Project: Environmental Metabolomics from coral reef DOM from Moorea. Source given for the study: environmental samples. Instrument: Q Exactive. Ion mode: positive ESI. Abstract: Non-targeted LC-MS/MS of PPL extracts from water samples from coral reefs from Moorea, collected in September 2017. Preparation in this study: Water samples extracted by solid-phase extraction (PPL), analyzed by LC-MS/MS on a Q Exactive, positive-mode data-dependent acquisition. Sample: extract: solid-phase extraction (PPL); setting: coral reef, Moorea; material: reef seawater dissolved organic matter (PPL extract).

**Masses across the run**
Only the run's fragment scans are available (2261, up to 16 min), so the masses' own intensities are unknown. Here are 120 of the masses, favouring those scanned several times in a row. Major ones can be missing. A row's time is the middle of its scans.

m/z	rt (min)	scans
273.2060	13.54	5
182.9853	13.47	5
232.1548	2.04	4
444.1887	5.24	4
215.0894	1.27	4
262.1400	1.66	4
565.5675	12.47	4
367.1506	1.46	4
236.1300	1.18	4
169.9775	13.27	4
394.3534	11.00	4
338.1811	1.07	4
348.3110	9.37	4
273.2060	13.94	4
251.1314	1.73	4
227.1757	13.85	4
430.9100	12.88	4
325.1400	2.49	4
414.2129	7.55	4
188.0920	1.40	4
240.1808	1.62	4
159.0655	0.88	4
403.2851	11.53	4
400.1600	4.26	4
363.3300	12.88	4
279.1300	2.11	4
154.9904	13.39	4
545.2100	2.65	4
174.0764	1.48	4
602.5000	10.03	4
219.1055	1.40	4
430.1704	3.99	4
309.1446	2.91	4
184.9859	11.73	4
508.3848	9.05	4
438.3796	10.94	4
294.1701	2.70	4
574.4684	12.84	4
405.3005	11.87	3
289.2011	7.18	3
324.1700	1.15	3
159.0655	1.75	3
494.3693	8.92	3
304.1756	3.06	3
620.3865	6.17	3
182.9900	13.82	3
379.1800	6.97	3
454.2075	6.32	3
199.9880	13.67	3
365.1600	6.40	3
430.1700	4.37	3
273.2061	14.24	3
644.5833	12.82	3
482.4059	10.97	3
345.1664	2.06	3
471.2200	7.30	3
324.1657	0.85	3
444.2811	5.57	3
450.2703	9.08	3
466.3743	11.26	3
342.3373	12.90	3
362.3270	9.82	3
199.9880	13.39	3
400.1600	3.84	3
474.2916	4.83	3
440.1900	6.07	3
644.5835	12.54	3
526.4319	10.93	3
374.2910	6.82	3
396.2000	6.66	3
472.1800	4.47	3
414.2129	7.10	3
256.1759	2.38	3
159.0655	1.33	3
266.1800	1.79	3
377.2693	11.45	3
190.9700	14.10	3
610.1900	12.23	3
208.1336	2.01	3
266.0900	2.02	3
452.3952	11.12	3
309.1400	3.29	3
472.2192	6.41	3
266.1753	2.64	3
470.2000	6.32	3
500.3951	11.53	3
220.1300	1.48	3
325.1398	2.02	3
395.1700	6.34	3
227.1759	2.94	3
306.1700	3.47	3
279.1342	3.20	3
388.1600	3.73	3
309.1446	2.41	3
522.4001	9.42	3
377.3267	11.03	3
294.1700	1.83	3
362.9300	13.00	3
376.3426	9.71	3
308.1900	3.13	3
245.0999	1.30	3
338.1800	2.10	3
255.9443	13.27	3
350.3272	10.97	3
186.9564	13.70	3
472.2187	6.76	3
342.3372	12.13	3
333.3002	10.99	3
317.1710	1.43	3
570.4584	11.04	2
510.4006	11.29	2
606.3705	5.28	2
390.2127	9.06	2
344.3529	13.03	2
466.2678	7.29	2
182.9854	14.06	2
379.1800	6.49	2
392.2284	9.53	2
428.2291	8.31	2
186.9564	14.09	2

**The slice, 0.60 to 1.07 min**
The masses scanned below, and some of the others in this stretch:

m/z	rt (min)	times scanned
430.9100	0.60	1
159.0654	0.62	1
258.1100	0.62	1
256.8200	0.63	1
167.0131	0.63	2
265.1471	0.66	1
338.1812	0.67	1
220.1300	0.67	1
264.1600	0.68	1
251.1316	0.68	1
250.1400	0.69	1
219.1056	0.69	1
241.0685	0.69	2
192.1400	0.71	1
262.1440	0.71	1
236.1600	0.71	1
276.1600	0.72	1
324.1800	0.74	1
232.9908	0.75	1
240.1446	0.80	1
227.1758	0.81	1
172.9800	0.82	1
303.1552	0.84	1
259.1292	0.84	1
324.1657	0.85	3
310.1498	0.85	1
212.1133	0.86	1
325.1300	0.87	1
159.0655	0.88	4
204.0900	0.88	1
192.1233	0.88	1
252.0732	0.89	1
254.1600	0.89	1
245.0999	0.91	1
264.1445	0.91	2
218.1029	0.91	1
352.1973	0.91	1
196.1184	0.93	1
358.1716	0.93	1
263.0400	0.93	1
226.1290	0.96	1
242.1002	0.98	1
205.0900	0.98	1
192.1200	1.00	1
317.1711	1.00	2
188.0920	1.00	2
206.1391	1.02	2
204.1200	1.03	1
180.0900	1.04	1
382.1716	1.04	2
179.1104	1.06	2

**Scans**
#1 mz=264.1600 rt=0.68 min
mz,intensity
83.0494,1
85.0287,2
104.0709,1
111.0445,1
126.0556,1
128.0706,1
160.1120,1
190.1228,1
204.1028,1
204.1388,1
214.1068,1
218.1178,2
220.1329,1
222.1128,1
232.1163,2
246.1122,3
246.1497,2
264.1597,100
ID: Ion formula probably C15H22NO3+.
Peaks: 83.0494: C5H7O+ (C10H15NO2 lost) | 85.0287: C4H5O2+ (C11H17NO lost) | 104.0709: C4H10NO2+ (C11H12O lost) | 111.0445: C6H7O2+ (C9H15NO lost) | 126.0556: C6H8NO2+ (C9H14O lost) | 128.0706: C6H10NO2+ (C9H12O lost) | 160.1120: C11H14N+ (C4H8O3 lost) | 190.1228: C12H16NO+ (C3H6O2 lost) | 204.1028: C12H14NO2+ (C3H8O lost) | 204.1388: C13H18NO+ (C2H4O2 lost) | 218.1178: C13H16NO2+ (C2H6O lost) | 220.1329: C13H18NO2+ (C2H4O lost) | 222.1128: C12H16NO3+ (C3H6 lost) | 246.1497: C15H20NO2+ (H2O lost) | 264.1597: C15H22NO3+ (precursor)

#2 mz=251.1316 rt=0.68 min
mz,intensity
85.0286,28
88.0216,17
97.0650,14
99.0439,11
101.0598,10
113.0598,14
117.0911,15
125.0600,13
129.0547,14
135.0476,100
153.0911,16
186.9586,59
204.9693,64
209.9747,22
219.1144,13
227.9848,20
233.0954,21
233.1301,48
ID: By mass alone: 117.0911 C6H13O2+, 101.0598 C5H9O2+. No formula scored well. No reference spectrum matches.

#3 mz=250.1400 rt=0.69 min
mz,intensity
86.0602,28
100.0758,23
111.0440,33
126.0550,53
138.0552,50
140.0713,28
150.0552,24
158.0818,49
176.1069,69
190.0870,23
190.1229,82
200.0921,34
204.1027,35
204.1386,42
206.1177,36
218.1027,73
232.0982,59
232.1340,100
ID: By mass alone: 158.0818 C7H12NO3+, 126.0550 C6H8NO2+, 100.0758 C5H10NO+, 86.0602 C4H8NO+. No formula scored well. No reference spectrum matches.

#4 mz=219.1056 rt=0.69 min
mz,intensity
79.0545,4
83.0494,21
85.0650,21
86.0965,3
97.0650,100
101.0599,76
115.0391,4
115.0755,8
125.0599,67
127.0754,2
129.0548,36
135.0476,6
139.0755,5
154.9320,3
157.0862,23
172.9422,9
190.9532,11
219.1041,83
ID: Ion formula probably C10H19O3S+.
Peaks: 83.0494: C5H7O+ (C5H12O2S lost) | 85.0650: C5H9O+ (C5H10O2S lost) | 97.0650: C6H9O+ (C4H10O2S lost) | 101.0599: C5H9O2+ (C5H10OS lost) | 115.0755: C6H11O2+ (C4H8OS lost) | 125.0599: C7H9O2+ | 129.0548: C6H9O3+ (C4H10S lost) | 135.0476: C5H11O2S+ (C5H8O lost) | 139.0755: C8H11O2+ | 157.0862: C8H13O3+ (C2H6S lost) | 219.1041: C10H19O3S+ (precursor)

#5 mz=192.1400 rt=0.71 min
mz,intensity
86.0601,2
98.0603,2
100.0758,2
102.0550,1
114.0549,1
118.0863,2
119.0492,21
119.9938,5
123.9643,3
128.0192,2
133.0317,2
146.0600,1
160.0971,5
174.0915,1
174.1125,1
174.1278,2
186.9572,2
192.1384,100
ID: Tentatively DEET, CCN(CC)C(=O)c1cccc(C)c1 or a related isomer (C12H17NO, [M+H]+). Class: Benzene and substituted derivatives.
Peaks: 86.0601: C4H8NO+ (C8H10 lost) | 98.0603: C5H8NO+ (C7H10 lost) | 100.0758: C5H10NO+ (C7H8 lost) | 119.0492: C8H7O+ (C4H11N lost) | 174.1278: C12H16N+ (H2O lost) | 192.1384: C12H18NO+ (precursor)
Structure candidates for C12H17NO [M+H]+, most likely first: DEET, CCN(CC)C(=O)c1cccc(C)c1 0.21 | none of these 0.79

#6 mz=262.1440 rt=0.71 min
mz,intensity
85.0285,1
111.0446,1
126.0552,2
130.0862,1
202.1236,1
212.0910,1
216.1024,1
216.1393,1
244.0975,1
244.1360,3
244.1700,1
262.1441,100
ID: Ion formula C15H20NO3+; adduct and structure open.
Peaks: 85.0285: C4H5O2+ (C11H15NO lost) | 111.0446: C6H7O2+ (C9H13NO lost) | 126.0552: C6H8NO2+ (C9H12O lost) | 130.0862: C6H12NO2+ (C9H8O lost) | 202.1236: C13H16NO+ (C2H4O2 lost) | 216.1024: C13H14NO2+ (C2H6O lost) | 216.1393: C14H18NO+ (CH2O2 lost) | 262.1441: C15H20NO3+ (precursor)

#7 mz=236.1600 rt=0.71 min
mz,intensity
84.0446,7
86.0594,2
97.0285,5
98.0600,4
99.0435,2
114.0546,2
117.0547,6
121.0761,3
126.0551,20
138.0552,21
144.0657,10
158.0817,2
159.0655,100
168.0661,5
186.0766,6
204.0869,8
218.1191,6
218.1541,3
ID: By mass alone: 117.0547 C5H9O3+. No formula scored well. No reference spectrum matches.

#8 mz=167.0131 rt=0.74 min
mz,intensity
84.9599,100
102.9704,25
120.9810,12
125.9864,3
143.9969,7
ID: Likely inorganic or metal-containing ion.

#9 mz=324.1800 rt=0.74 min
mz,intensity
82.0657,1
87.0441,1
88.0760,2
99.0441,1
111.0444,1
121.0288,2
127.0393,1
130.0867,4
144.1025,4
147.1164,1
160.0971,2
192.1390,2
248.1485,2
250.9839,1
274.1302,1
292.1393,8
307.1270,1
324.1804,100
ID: Ion formula probably C17H26NO5+. A better scan would help confirm this.
Peaks: 82.0657: C5H8N+ | 87.0441: C4H7O2+ | 88.0760: C4H10NO+ | 99.0441: C5H7O2+ | 111.0444: C6H7O2+ | 121.0288: C7H5O2+ | 127.0393: C6H7O3+ (C11H19NO2 lost) | 130.0867: C6H12NO2+ (C11H14O3 lost) | 144.1025: C7H14NO2+ (C10H12O3 lost) | 147.1164: C11H15+ (C6H11NO5 lost) | 160.0971: C7H14NO3+ (C10H12O2 lost) | 192.1390: C12H18NO+ (C5H8O4 lost) | 324.1804: C17H26NO5+ (precursor)

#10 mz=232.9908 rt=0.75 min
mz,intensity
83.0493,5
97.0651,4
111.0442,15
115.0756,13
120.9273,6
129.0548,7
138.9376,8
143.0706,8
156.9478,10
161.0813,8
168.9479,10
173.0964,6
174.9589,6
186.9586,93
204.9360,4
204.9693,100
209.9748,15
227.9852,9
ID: Likely inorganic or metal-containing ion.

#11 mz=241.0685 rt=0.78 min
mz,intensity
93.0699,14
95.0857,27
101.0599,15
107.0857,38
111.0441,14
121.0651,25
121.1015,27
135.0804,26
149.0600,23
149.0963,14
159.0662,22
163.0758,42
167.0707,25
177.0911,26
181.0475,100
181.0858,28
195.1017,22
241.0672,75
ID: Losses from the precursor: C2H4O2 to 181.0475. By mass alone: 111.0441 C6H7O2+, 101.0599 C5H9O2+. No formula scored well. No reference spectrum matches.

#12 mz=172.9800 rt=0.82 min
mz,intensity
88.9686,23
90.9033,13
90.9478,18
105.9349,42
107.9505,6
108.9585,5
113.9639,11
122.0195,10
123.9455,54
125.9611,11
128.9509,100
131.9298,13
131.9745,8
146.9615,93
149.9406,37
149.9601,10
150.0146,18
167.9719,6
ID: Likely inorganic or metal-containing ion.

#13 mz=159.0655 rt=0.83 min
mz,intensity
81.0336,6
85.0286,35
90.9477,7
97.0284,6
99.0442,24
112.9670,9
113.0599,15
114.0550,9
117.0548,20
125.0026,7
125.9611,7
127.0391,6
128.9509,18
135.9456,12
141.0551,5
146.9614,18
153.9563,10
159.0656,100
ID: Ion C7H11O4+, likely [M+H]+ of C7H10O4; structure open.
Peaks: 81.0336: C5H5O+ (C2H6O3 lost) | 85.0286: C4H5O2+ (C3H6O2 lost) | 97.0284: C5H5O2+ (C2H6O2 lost) | 99.0442: C5H7O2+ (C2H4O2 lost) | 113.0599: C6H9O2+ (CH2O2 lost) | 117.0548: C5H9O3+ (C2H2O lost) | 127.0391: C6H7O3+ (CH4O lost) | 141.0551: C7H9O3+ (H2O lost) | 159.0656: C7H11O4+ (precursor)

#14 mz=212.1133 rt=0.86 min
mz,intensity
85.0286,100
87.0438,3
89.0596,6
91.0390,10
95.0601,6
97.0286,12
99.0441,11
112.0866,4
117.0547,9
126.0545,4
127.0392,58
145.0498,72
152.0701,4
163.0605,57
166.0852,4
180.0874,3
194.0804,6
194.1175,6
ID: Tentatively Methyl beta-galactoside, COC1OC(CO)C(O)C(O)C1O or a related isomer (C7H14O6, [M+NH4]+). Class: Organooxygen compounds.
Peaks: 85.0286: C4H5O2+ | 89.0596: C4H9O2+ (C3H9NO4 lost) | 91.0390: C3H7O3+ (C4H11NO3 lost) | 97.0286: C5H5O2+ | 99.0441: C5H7O2+ | 117.0547: C5H9O3+ | 127.0392: C6H7O3+ | 145.0498: C6H9O4+ | 163.0605: C6H11O5+

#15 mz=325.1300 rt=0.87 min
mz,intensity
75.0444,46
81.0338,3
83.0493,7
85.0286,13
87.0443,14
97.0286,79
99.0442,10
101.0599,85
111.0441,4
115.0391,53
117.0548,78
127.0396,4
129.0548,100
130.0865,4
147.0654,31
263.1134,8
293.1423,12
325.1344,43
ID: By mass alone: 129.0548 C6H9O3+, 117.0548 C5H9O3+, 115.0391 C5H7O3+, 101.0599 C5H9O2+, 99.0442 C5H7O2+, 97.0286 C5H5O2+, 87.0443 C4H7O2+, 85.0286 C4H5O2+, 83.0493 C5H7O+, 75.0444 C3H7O2+. Ranked ion formulas (unconfirmed): C17H17N4O3+, score 0.41; C16H21O7+, score 0.16. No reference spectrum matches.

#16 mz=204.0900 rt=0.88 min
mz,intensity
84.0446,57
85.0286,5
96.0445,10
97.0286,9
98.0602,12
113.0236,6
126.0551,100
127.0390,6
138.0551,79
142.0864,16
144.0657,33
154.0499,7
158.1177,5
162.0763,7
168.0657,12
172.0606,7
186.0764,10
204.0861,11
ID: By mass alone: 138.0551 C7H8NO2+, 98.0602 C5H8NO+, 96.0445 C5H6NO+, 84.0446 C4H6NO+. No formula scored well. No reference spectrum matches.

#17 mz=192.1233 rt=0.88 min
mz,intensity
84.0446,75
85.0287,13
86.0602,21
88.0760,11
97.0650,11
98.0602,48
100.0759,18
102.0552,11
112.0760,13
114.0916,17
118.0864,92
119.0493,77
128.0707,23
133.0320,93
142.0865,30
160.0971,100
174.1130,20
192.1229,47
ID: Ion C8H18NO4+, likely [M+H]+ of C8H17NO4; structure open. Class: Organooxygen compounds.
Peaks: 84.0446: C4H6NO+ | 85.0287: C4H5O2+ | 86.0602: C4H8NO+ (C4H10O3 lost) | 88.0760: C4H10NO+ (C4H8O3 lost) | 97.0650: C6H9O+ | 98.0602: C5H8NO+ | 100.0759: C5H10NO+ (C3H8O3 lost) | 102.0552: C4H8NO2+ (C4H10O2 lost) | 112.0760: C6H10NO+ | 114.0916: C6H12NO+ (C2H6O3 lost) | 118.0864: C5H12NO2+ (C3H6O2 lost) | 128.0707: C6H10NO2+ | 142.0865: C7H12NO2+ | 160.0971: C7H14NO3+ (CH4O lost) | 174.1130: C8H16NO3+ (H2O lost) | 192.1229: C8H18NO4+ (precursor)

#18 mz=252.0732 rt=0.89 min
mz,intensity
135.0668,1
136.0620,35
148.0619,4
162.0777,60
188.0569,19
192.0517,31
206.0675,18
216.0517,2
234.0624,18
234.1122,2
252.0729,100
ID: [M+H]+ of C9H9N5O4, probably 2-(9H-purin-6-ylamino)butanedioic acid, O=C(O)CC(Nc1ncnc2[nH]cnc12)C(=O)O. Class: Carboxylic acids and derivatives.
Peaks: 136.0620: C5H6N5+ protonated adenine | 148.0619: C6H6N5+ (C3H4O4 lost) | 162.0777: C7H8N5+ (C2H2O4 lost) | 188.0569: C8H6N5O+ (CH2O2 + H2O lost) | 192.0517: C7H6N5O2+ (C2H4O2 lost) | 206.0675: C8H8N5O2+ (CH2O2 lost) | 234.0624: C9H8N5O3+ (H2O lost) | 252.0729: C9H10N5O4+ (precursor)
Structure candidates for C9H9N5O4 [M+H]+, most likely first: 2-(9H-purin-6-ylamino)butanedioic acid, O=C(O)CC(Nc1ncnc2[nH]cnc12)C(=O)O 0.71 | none of these 0.29

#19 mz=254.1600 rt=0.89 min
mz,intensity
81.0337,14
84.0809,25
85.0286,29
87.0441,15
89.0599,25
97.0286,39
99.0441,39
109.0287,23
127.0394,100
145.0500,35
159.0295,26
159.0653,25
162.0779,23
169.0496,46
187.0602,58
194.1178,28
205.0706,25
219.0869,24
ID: By mass alone: 89.0599 C4H9O2+. No formula scored well. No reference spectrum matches.

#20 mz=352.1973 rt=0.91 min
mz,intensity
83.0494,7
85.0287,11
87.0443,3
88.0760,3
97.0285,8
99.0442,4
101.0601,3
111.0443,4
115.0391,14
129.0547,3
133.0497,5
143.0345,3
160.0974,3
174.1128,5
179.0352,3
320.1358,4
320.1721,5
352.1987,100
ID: Ion formula probably C15H30NO8+. A better scan would help confirm this.
Peaks: 83.0494: C5H7O+ | 85.0287: C4H5O2+ | 87.0443: C4H7O2+ | 88.0760: C4H10NO+ | 97.0285: C5H5O2+ | 99.0442: C5H7O2+ | 101.0601: C5H9O2+ | 111.0443: C6H7O2+ | 115.0391: C5H7O3+ | 129.0547: C6H9O3+ | 133.0497: C5H9O4+ | 143.0345: C6H7O4+ | 160.0974: C7H14NO3+ (C8H16O5 lost) | 174.1128: C8H16NO3+ (C7H14O5 lost) | 320.1721: C14H26NO7+ (CH4O lost) | 352.1987: C15H30NO8+ (precursor)

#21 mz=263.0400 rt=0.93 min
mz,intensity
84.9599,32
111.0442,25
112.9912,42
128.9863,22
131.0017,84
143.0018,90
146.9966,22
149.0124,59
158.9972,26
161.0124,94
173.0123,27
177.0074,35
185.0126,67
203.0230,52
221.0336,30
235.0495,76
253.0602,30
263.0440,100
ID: No formula scored well. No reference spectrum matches.

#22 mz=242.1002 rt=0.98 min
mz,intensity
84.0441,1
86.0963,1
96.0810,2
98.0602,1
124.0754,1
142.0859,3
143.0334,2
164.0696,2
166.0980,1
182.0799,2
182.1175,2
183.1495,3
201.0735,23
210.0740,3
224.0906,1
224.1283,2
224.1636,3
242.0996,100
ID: Ion formula probably C9H17NNaO5+. A better scan would help confirm this.
Peaks: 84.0441: C4H6NO+ (C5H11NaO4 lost) | 86.0963: C5H12N+ (C4H5NaO5 lost) | 96.0810: C6H10N+ (C3H7NaO5 lost) | 98.0602: C5H8NO+ (C4H9NaO4 lost) | 124.0754: C7H10NO+ | 142.0859: C7H12NO2+ (C2H5NaO3 lost) | 143.0334: C6H7O4+ | 182.0799: C7H13NNaO3+ (C2H4O2 lost) | 201.0735: C7H14NaO5+ (C2H3N lost) | 210.0740: C8H13NNaO4+ (CH4O lost) | 224.0906: C9H15NNaO4+ (H2O lost) | 242.0996: C9H17NNaO5+ (precursor)

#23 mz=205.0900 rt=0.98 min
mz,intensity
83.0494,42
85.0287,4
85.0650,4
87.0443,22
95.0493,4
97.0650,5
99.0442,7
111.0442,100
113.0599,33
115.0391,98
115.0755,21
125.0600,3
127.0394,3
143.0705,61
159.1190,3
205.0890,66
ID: Ion formula probably C9H17O3S+.
Peaks: 83.0494: C5H7O+ (C4H10O2S lost) | 85.0650: C5H9O+ (C4H8O2S lost) | 87.0443: C4H7O2+ (C5H10OS lost) | 97.0650: C6H9O+ (C3H8O2S lost) | 99.0442: C5H7O2+ (C4H10OS lost) | 111.0442: C6H7O2+ | 113.0599: C6H9O2+ (C3H8OS lost) | 115.0391: C5H7O3+ (C4H10S lost) | 115.0755: C6H11O2+ (C3H6OS lost) | 143.0705: C7H11O3+ (C2H6S lost) | 205.0890: C9H17O3S+ (precursor)
Structure candidates for C9H17O3S [M]+, most likely first: COC(=O)CCC(=O)CC[S+](C)C (in silico) 0.14 | none of these 0.86

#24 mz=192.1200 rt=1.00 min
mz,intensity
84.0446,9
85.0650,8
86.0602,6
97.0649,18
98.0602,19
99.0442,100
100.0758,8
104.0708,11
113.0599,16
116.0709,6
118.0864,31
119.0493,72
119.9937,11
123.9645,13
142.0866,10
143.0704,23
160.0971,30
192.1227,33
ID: By mass alone: 118.0864 C5H12NO2+. No formula scored well. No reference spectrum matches.

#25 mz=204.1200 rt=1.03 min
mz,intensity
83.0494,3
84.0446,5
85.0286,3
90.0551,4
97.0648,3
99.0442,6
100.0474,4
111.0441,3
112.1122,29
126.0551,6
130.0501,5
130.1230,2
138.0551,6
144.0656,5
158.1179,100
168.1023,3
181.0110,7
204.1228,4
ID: No formula scored well. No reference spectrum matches.

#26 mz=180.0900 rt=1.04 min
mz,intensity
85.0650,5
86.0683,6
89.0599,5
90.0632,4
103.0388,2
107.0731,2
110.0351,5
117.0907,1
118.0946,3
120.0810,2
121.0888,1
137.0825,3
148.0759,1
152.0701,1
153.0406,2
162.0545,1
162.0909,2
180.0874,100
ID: By mass alone: 137.0825 C6H9N4+, 120.0810 C8H10N+, 110.0351 C4H4N3O+, 85.0650 C5H9O+. No formula scored well. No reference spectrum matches.

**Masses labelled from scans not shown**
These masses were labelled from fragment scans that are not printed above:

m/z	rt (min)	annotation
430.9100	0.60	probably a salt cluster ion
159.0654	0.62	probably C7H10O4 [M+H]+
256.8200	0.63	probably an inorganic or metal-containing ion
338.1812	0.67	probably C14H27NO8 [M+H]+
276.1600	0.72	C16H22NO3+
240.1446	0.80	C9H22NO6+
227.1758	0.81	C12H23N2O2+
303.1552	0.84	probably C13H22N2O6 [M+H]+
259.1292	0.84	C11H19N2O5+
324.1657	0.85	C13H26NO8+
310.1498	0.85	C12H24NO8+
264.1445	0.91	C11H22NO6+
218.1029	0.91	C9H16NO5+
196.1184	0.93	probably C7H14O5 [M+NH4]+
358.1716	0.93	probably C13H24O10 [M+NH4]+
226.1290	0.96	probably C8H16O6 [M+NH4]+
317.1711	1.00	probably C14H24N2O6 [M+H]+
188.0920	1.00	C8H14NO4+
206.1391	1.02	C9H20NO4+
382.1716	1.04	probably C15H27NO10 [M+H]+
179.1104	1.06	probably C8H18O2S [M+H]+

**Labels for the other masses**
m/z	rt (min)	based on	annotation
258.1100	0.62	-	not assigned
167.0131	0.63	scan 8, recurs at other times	probably an inorganic or metal-containing ion (perhaps background, or a peak's tail)
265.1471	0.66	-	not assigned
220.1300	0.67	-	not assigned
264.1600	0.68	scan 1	tentatively C15H22NO3+
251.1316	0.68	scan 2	not assigned
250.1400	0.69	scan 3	not assigned
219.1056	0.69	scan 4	tentatively C10H19O3S+
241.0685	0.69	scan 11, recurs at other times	not assigned (perhaps background, or a peak's tail)
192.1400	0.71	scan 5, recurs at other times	tentatively DEET or an isomer, C12H17NO [M+H]+ (perhaps background, or a peak's tail)
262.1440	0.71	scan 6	C15H20NO3+
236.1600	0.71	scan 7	not assigned
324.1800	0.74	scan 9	tentatively C17H26NO5+
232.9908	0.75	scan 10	probably an inorganic or metal-containing ion
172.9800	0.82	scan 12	probably an inorganic or metal-containing ion
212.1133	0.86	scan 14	tentatively Methyl beta-galactoside or an isomer, C7H14O6 [M+NH4]+
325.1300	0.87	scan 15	not assigned
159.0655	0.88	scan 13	probably C7H10O4 [M+H]+
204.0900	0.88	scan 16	not assigned
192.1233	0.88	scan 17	probably C8H17NO4 [M+H]+
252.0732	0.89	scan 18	likely 2-(9H-purin-6-ylamino)butanedioic acid, C9H9N5O4 [M+H]+
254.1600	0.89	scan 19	not assigned
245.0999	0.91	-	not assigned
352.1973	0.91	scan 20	tentatively C15H30NO8+
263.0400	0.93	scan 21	not assigned
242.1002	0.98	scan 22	tentatively C9H17NNaO5+
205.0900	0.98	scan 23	tentatively C9H17O3S+
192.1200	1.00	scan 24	not assigned
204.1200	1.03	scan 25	not assigned
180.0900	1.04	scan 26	not assigned